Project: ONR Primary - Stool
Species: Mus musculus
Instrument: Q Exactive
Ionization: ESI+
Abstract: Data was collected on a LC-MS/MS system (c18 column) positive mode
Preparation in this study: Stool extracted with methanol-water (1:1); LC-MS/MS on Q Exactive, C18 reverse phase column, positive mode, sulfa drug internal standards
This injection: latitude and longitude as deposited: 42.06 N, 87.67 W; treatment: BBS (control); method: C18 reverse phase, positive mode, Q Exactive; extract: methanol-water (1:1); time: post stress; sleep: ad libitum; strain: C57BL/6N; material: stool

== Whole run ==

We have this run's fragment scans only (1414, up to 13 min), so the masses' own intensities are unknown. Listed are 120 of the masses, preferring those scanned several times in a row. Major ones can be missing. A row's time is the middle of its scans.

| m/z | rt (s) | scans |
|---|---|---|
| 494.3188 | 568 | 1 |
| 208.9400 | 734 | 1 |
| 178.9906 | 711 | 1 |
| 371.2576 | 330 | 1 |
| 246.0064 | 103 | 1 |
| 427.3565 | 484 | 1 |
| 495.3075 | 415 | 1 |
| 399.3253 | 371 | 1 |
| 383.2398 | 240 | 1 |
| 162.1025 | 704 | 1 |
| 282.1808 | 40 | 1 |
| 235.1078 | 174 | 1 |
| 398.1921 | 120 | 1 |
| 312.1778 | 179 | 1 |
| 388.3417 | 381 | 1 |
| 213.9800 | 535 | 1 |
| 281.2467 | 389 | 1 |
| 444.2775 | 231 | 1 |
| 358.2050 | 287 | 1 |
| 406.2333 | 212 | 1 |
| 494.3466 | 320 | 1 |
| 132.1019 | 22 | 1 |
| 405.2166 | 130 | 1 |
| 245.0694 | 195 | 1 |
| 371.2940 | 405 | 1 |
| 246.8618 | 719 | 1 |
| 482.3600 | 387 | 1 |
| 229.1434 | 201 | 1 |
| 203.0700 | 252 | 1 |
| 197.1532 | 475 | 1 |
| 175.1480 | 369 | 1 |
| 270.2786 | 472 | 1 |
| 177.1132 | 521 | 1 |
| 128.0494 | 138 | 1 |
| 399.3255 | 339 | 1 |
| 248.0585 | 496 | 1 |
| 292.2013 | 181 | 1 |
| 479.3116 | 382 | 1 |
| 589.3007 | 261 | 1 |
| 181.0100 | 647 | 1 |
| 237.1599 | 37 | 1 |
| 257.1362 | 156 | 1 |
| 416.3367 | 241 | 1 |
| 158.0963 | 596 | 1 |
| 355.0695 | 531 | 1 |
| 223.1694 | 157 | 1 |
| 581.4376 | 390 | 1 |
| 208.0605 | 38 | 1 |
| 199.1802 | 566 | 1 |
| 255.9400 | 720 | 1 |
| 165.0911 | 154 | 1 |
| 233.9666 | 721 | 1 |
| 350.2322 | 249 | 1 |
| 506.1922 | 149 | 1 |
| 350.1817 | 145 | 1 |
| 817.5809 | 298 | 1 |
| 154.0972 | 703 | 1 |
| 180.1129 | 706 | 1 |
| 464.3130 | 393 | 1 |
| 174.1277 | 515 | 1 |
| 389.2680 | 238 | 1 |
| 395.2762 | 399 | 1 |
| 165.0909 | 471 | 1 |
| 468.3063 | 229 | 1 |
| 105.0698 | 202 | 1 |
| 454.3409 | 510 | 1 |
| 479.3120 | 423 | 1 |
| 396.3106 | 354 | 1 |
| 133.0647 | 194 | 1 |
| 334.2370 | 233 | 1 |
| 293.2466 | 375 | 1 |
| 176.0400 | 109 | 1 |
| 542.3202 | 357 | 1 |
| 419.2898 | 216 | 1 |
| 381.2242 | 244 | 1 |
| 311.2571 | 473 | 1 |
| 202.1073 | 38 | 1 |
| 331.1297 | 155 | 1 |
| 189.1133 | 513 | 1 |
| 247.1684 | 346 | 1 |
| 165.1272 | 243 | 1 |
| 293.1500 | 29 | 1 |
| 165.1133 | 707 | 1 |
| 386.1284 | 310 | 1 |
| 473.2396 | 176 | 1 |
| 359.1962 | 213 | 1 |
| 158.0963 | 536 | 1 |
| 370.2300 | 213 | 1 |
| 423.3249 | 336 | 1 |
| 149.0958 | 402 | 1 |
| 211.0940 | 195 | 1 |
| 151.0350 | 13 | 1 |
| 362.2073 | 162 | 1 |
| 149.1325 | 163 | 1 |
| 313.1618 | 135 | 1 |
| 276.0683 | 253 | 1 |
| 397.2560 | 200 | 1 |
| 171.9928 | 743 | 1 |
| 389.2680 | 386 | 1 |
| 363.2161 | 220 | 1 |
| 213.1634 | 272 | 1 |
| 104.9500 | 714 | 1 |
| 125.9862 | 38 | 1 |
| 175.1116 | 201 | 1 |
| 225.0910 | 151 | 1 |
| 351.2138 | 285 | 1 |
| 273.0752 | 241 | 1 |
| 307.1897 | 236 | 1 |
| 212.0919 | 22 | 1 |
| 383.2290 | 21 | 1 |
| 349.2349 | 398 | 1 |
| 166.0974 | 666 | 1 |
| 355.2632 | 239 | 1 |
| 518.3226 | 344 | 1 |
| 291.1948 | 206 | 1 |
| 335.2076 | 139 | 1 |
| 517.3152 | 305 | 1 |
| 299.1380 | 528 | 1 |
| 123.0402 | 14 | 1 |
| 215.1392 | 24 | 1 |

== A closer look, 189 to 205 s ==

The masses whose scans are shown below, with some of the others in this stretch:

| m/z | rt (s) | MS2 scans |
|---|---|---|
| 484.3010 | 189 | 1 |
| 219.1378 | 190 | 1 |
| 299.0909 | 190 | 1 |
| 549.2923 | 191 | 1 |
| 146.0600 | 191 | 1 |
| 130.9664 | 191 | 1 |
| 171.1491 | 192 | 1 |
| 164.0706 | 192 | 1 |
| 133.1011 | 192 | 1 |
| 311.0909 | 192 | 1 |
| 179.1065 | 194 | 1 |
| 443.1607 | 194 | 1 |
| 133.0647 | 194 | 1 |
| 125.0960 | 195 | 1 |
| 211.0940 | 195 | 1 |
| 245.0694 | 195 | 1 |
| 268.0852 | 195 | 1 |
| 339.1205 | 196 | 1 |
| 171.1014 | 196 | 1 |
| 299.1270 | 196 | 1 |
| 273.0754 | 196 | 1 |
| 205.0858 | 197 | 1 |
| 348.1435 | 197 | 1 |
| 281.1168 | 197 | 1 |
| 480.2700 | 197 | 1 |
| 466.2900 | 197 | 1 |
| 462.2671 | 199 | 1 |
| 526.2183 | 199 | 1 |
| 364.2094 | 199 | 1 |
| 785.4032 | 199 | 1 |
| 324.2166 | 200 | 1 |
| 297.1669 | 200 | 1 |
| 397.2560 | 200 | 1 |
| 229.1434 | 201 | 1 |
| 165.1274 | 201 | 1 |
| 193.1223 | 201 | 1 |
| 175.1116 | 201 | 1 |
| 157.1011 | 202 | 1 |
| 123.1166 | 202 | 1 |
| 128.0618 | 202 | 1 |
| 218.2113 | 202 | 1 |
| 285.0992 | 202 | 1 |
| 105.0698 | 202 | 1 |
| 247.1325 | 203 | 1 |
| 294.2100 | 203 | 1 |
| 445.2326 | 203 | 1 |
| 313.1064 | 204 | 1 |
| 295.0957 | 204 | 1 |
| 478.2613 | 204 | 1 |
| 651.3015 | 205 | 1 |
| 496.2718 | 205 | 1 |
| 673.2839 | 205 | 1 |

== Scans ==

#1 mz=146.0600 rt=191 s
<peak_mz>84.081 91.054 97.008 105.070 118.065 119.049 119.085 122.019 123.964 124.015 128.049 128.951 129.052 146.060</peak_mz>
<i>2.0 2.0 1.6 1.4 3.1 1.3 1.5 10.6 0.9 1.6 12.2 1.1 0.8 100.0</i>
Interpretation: Ion formula C9H8NO+; adduct and structure open.

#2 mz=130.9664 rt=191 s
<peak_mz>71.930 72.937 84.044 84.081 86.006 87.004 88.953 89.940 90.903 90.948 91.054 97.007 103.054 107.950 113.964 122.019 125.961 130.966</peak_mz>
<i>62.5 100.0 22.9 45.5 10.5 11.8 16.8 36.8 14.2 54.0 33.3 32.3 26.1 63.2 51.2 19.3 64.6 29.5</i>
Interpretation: Reads as iron adduct ion (FeC2H5NO2+). (p = 0.97)

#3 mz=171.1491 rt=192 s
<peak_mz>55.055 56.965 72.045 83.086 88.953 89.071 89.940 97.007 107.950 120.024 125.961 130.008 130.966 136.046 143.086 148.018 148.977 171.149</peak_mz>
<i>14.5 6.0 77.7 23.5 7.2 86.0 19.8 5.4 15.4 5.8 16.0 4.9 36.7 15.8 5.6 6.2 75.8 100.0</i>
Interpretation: Tentatively 3-Cyclohexyl-1,1-dimethylurea, CN(C)C(=O)NC1CCCCC1 (C9H18N2O, [M+H]+). (p = 0.59).
Possible structures for C9H18N2O [M+H]+ (probability): 0.59 3-Cyclohexyl-1,1-dimethylurea, CN(C)C(=O)NC1CCCCC1; 0.41 other

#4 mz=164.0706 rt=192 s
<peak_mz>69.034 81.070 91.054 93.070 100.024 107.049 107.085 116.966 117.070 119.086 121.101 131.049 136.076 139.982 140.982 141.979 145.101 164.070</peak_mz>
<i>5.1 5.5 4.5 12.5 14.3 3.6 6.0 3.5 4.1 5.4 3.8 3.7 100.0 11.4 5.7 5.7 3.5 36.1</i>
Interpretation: Ion formula C9H10NO2+; adduct and structure open. A better scan would help confirm this. (p = 0.97)

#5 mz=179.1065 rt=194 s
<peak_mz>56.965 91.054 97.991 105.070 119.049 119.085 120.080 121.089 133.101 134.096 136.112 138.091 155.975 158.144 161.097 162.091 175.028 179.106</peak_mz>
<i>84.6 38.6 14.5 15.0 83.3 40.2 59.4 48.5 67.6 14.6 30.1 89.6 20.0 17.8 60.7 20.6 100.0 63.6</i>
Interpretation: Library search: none. Formula: undetermined. Losses from the precursor: H2O to 161.097, CH2O2 to 133.101, C2H4O2 to 119.085. Small ions: 138.091 C8H12NO+, 133.101 C10H13+, 120.080 C8H10N+, 119.085 C9H11+, 91.054 C7H7+. Possible markers: 120.080 (phenylalanine immonium), 91.054 (benzyl or tropylium).

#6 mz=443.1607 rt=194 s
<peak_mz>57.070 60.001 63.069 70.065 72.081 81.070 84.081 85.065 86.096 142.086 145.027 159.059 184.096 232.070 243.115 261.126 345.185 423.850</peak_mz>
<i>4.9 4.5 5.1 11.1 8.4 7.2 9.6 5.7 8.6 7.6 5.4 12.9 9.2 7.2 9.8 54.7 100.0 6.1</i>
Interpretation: C16H32N2O8PS+; most likely C16H31N2O8PS as [M+H]+. No structure assigned. (p = 0.89) Likely class: Carboxylic acids and derivatives.

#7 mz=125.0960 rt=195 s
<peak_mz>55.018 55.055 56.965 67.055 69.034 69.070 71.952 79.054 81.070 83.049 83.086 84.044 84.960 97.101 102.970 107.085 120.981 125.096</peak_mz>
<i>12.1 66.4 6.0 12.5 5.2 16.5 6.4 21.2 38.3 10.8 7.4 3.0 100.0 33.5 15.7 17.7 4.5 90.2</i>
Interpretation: C8H13O+; most likely C8H12O as [M+H]+. No structure assigned. (p = 0.78)

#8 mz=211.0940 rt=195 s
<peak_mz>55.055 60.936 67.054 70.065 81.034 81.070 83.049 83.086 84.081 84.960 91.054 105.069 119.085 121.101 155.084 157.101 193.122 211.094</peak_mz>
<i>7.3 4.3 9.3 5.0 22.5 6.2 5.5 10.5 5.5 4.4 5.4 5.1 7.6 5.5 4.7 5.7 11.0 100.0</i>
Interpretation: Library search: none. Formula: undetermined. Small ions: 83.086 C6H11+, 83.049 C5H7O+, 81.070 C6H9+, 67.054 C5H7+, 55.055 C4H7+.

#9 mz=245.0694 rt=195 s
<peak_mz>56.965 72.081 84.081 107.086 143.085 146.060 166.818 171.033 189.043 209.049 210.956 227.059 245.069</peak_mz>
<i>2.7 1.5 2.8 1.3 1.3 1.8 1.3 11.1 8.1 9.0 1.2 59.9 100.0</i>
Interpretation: Reads as metal adduct ion. (p = 0.92)

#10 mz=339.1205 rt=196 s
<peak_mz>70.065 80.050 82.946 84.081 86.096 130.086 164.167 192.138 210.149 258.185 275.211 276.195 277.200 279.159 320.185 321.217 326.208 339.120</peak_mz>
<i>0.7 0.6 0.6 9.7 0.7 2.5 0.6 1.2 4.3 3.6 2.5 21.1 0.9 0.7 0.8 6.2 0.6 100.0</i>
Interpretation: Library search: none. Formula: undetermined. Small ions: 130.086 C6H12NO2+, 84.081 C5H10N+. Possible markers: 84.081 (lysine or pipecolate immonium).

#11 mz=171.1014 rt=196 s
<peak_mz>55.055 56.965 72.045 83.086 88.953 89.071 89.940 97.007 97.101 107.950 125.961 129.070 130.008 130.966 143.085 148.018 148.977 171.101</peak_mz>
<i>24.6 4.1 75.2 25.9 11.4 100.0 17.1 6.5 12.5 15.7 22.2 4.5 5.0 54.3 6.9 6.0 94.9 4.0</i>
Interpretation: Ion formula C9H15O3+; adduct and structure open. Some main peaks are unassigned, so the spectrum may be mixed.

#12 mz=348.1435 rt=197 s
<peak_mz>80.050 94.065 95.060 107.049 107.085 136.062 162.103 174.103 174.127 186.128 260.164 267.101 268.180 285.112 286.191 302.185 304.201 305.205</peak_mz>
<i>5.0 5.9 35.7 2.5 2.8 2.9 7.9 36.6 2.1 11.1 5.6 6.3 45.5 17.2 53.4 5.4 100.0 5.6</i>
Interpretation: Ion formula C18H22NO6+; adduct and structure open. A better scan would help confirm this. Some main peaks are unassigned, so the spectrum may be mixed.

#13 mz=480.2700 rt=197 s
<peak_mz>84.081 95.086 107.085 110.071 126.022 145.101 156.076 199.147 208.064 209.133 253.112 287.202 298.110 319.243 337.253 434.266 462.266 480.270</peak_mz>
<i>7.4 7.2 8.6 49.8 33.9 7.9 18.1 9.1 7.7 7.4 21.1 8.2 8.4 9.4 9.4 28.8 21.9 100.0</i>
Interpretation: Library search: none. Formula: undetermined. Losses from the precursor: CH2O2 to 434.266. Small ions: 156.076 C6H10N3O2+, 145.101 C11H13+, 110.071 C5H8N3+, 107.085 C8H11+, 84.081 C5H10N+. Possible markers: 110.071 (histidine immonium).

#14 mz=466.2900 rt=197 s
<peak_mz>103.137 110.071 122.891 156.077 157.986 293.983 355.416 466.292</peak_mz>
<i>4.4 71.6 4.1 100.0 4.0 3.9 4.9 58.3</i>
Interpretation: C24H40N3O6+; most likely C24H39N3O6 as [M+H]+. No structure assigned. A better scan would help confirm this. (p = 0.74)

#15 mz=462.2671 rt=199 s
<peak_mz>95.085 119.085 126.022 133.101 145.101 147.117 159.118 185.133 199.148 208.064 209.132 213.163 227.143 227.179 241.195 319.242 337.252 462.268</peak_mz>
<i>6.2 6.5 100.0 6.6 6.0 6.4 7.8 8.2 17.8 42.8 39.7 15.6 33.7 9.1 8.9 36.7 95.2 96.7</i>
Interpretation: Ion formula probably C26H40NO4S+. (p = 0.64)

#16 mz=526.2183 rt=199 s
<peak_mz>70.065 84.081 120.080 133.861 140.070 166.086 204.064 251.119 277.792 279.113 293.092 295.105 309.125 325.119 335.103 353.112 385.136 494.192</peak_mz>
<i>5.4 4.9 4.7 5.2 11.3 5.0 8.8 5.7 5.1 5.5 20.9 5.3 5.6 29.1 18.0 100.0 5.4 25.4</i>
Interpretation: Ion formula probably C27H32N3O8+. (p = 0.66)

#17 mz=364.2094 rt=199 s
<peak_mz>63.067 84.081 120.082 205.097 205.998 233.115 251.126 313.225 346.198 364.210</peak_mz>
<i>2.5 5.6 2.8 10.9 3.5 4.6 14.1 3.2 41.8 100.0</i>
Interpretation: C18H31NNaO5+; most likely C18H31NO5 as [M+Na]+. No structure assigned. (p = 0.77)

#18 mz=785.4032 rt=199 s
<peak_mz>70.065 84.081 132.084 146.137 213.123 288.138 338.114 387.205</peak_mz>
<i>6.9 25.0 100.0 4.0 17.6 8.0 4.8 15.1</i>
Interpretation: Ion formula probably C38H57N8O8S+. (p = 0.80)

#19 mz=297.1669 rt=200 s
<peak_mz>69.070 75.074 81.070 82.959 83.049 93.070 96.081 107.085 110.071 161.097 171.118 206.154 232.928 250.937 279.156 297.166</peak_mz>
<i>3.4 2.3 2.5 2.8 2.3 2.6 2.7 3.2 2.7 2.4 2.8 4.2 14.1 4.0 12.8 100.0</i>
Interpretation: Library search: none. Formula: undetermined. Losses from the precursor: H2O to 279.156. Small ions: 110.071 C5H8N3+, 107.085 C8H11+, 96.081 C6H10N+, 93.070 C7H9+, 69.070 C5H9+. Possible markers: 110.071 (histidine immonium).

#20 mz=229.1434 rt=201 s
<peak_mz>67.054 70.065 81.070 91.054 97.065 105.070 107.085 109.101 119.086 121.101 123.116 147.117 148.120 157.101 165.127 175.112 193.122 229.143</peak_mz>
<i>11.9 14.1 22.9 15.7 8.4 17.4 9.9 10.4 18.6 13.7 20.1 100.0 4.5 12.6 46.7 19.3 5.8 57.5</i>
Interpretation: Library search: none. Formula: undetermined. Losses from the precursor: 3 H2O to 175.112, CH2O2 + H2O to 165.127. Small ions: 165.127 C11H17O+, 123.116 C9H15+, 121.101 C9H13+, 81.070 C6H9+, 70.065 C4H8N+.

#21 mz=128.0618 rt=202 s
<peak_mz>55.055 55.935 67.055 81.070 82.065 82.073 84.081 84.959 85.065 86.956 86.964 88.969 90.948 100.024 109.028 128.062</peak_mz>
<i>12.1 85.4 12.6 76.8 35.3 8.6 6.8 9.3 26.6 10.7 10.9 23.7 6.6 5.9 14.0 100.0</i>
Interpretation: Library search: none. Formula: undetermined. Small ions: 67.055 C5H7+.

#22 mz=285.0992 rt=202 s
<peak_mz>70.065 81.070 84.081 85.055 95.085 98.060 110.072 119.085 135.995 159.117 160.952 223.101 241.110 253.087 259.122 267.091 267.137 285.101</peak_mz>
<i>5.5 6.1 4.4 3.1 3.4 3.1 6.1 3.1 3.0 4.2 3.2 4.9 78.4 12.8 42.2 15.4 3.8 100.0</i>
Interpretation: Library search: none. Formula: undetermined. Losses from the precursor: CO2 to 241.110. Small ions: 84.081 C5H10N+, 81.070 C6H9+, 70.065 C4H8N+.

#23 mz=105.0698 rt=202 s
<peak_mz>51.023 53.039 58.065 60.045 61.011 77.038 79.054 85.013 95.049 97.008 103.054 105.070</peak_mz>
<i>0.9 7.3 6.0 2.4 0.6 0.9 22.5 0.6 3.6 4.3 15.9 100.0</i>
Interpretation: Ion formula C8H9+; adduct and structure open.

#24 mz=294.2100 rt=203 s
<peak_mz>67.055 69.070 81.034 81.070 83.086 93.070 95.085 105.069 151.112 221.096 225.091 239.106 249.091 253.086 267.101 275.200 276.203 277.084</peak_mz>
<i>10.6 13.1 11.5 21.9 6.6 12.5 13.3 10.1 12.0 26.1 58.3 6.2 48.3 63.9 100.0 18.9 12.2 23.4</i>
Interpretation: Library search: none. Formula: undetermined. Small ions: 93.070 C7H9+, 81.070 C6H9+, 81.034 C5H5O+, 69.070 C5H9+, 67.055 C5H7+.

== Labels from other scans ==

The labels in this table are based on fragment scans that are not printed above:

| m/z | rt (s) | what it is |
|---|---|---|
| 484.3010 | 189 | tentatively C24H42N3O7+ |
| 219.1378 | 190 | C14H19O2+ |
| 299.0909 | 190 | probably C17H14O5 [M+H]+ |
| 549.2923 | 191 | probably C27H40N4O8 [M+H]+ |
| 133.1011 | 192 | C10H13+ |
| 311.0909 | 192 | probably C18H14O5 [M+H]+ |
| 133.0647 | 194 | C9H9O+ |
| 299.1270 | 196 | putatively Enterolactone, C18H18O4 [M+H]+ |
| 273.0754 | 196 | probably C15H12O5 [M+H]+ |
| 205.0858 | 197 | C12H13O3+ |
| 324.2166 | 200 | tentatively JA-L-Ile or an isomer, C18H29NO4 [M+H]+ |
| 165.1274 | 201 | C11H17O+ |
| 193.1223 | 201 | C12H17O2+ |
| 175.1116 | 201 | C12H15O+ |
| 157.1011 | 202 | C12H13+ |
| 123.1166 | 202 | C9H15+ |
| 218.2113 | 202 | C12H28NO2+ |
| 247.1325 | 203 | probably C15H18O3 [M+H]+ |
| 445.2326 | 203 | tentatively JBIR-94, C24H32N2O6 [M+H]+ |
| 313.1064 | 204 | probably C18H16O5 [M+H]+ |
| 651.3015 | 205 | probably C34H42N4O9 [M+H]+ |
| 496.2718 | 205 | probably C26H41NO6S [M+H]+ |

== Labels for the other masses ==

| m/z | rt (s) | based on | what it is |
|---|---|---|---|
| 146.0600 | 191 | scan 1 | probably C9H8NO+ |
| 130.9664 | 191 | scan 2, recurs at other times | probably an iron adduct ion (perhaps background, or a peak's tail) |
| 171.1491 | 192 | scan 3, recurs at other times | tentatively 3-Cyclohexyl-1,1-dimethylurea, C9H18N2O [M+H]+ (perhaps background, or a peak's tail) |
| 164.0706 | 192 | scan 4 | probably C9H10NO2+ |
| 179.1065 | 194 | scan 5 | unknown |
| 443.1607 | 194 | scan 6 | probably C16H31N2O8PS [M+H]+ |
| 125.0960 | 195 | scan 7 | probably C8H12O [M+H]+ |
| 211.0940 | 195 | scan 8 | unknown |
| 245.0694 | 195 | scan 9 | probably a metal adduct ion |
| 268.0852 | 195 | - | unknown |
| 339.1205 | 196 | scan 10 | unknown |
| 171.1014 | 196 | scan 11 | probably C9H15O3+ (the spectrum may be mixed) |
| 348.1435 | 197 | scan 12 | probably C18H22NO6+ (the spectrum may be mixed) |
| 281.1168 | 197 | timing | probably [M+H-H2O]+ of the molecule that gives 299.1270 (putatively Enterolactone) |
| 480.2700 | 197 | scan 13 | unknown |
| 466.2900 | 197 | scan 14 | probably C24H39N3O6 [M+H]+ |
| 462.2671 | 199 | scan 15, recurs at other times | tentatively C26H40NO4S+ (perhaps background, or a peak's tail) |
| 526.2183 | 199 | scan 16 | tentatively C27H32N3O8+ |
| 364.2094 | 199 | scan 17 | probably C18H31NO5 [M+Na]+ |
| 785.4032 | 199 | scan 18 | tentatively C38H57N8O8S+ |
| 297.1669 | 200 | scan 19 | unknown |
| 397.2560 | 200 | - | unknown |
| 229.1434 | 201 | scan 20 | unknown |
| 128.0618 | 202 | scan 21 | unknown |
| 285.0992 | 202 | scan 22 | unknown |
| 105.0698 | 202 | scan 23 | probably C8H9+ |
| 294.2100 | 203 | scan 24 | unknown |
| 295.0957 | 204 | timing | probably [M+H-H2O]+ of the molecule that gives 313.1064 (C18H16O5) |
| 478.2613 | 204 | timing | probably [M+H-H2O]+ of the molecule that gives 496.2718 (C26H41NO6S) |
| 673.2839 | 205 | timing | probably [M+Na]+ of the molecule that gives 651.3015 (C34H42N4O9) |

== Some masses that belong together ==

- At 196 s, 2 masses probably come from one molecule, putatively Enterolactone (C18H18O4): 299.1270 [M+H]+ and 281.1168 [M+H-H2O]+.
- At 204 s, 2 masses probably come from one molecule, C18H16O5: 313.1064 [M+H]+ and 295.0957 [M+H-H2O]+.
- At 205 s, 2 masses probably come from one molecule, C34H42N4O9: 651.3015 [M+H]+ and 673.2839 [M+Na]+.
- At 205 s, 2 masses probably come from one molecule, C26H41NO6S: 496.2718 [M+H]+ and 478.2613 [M+H-H2O]+.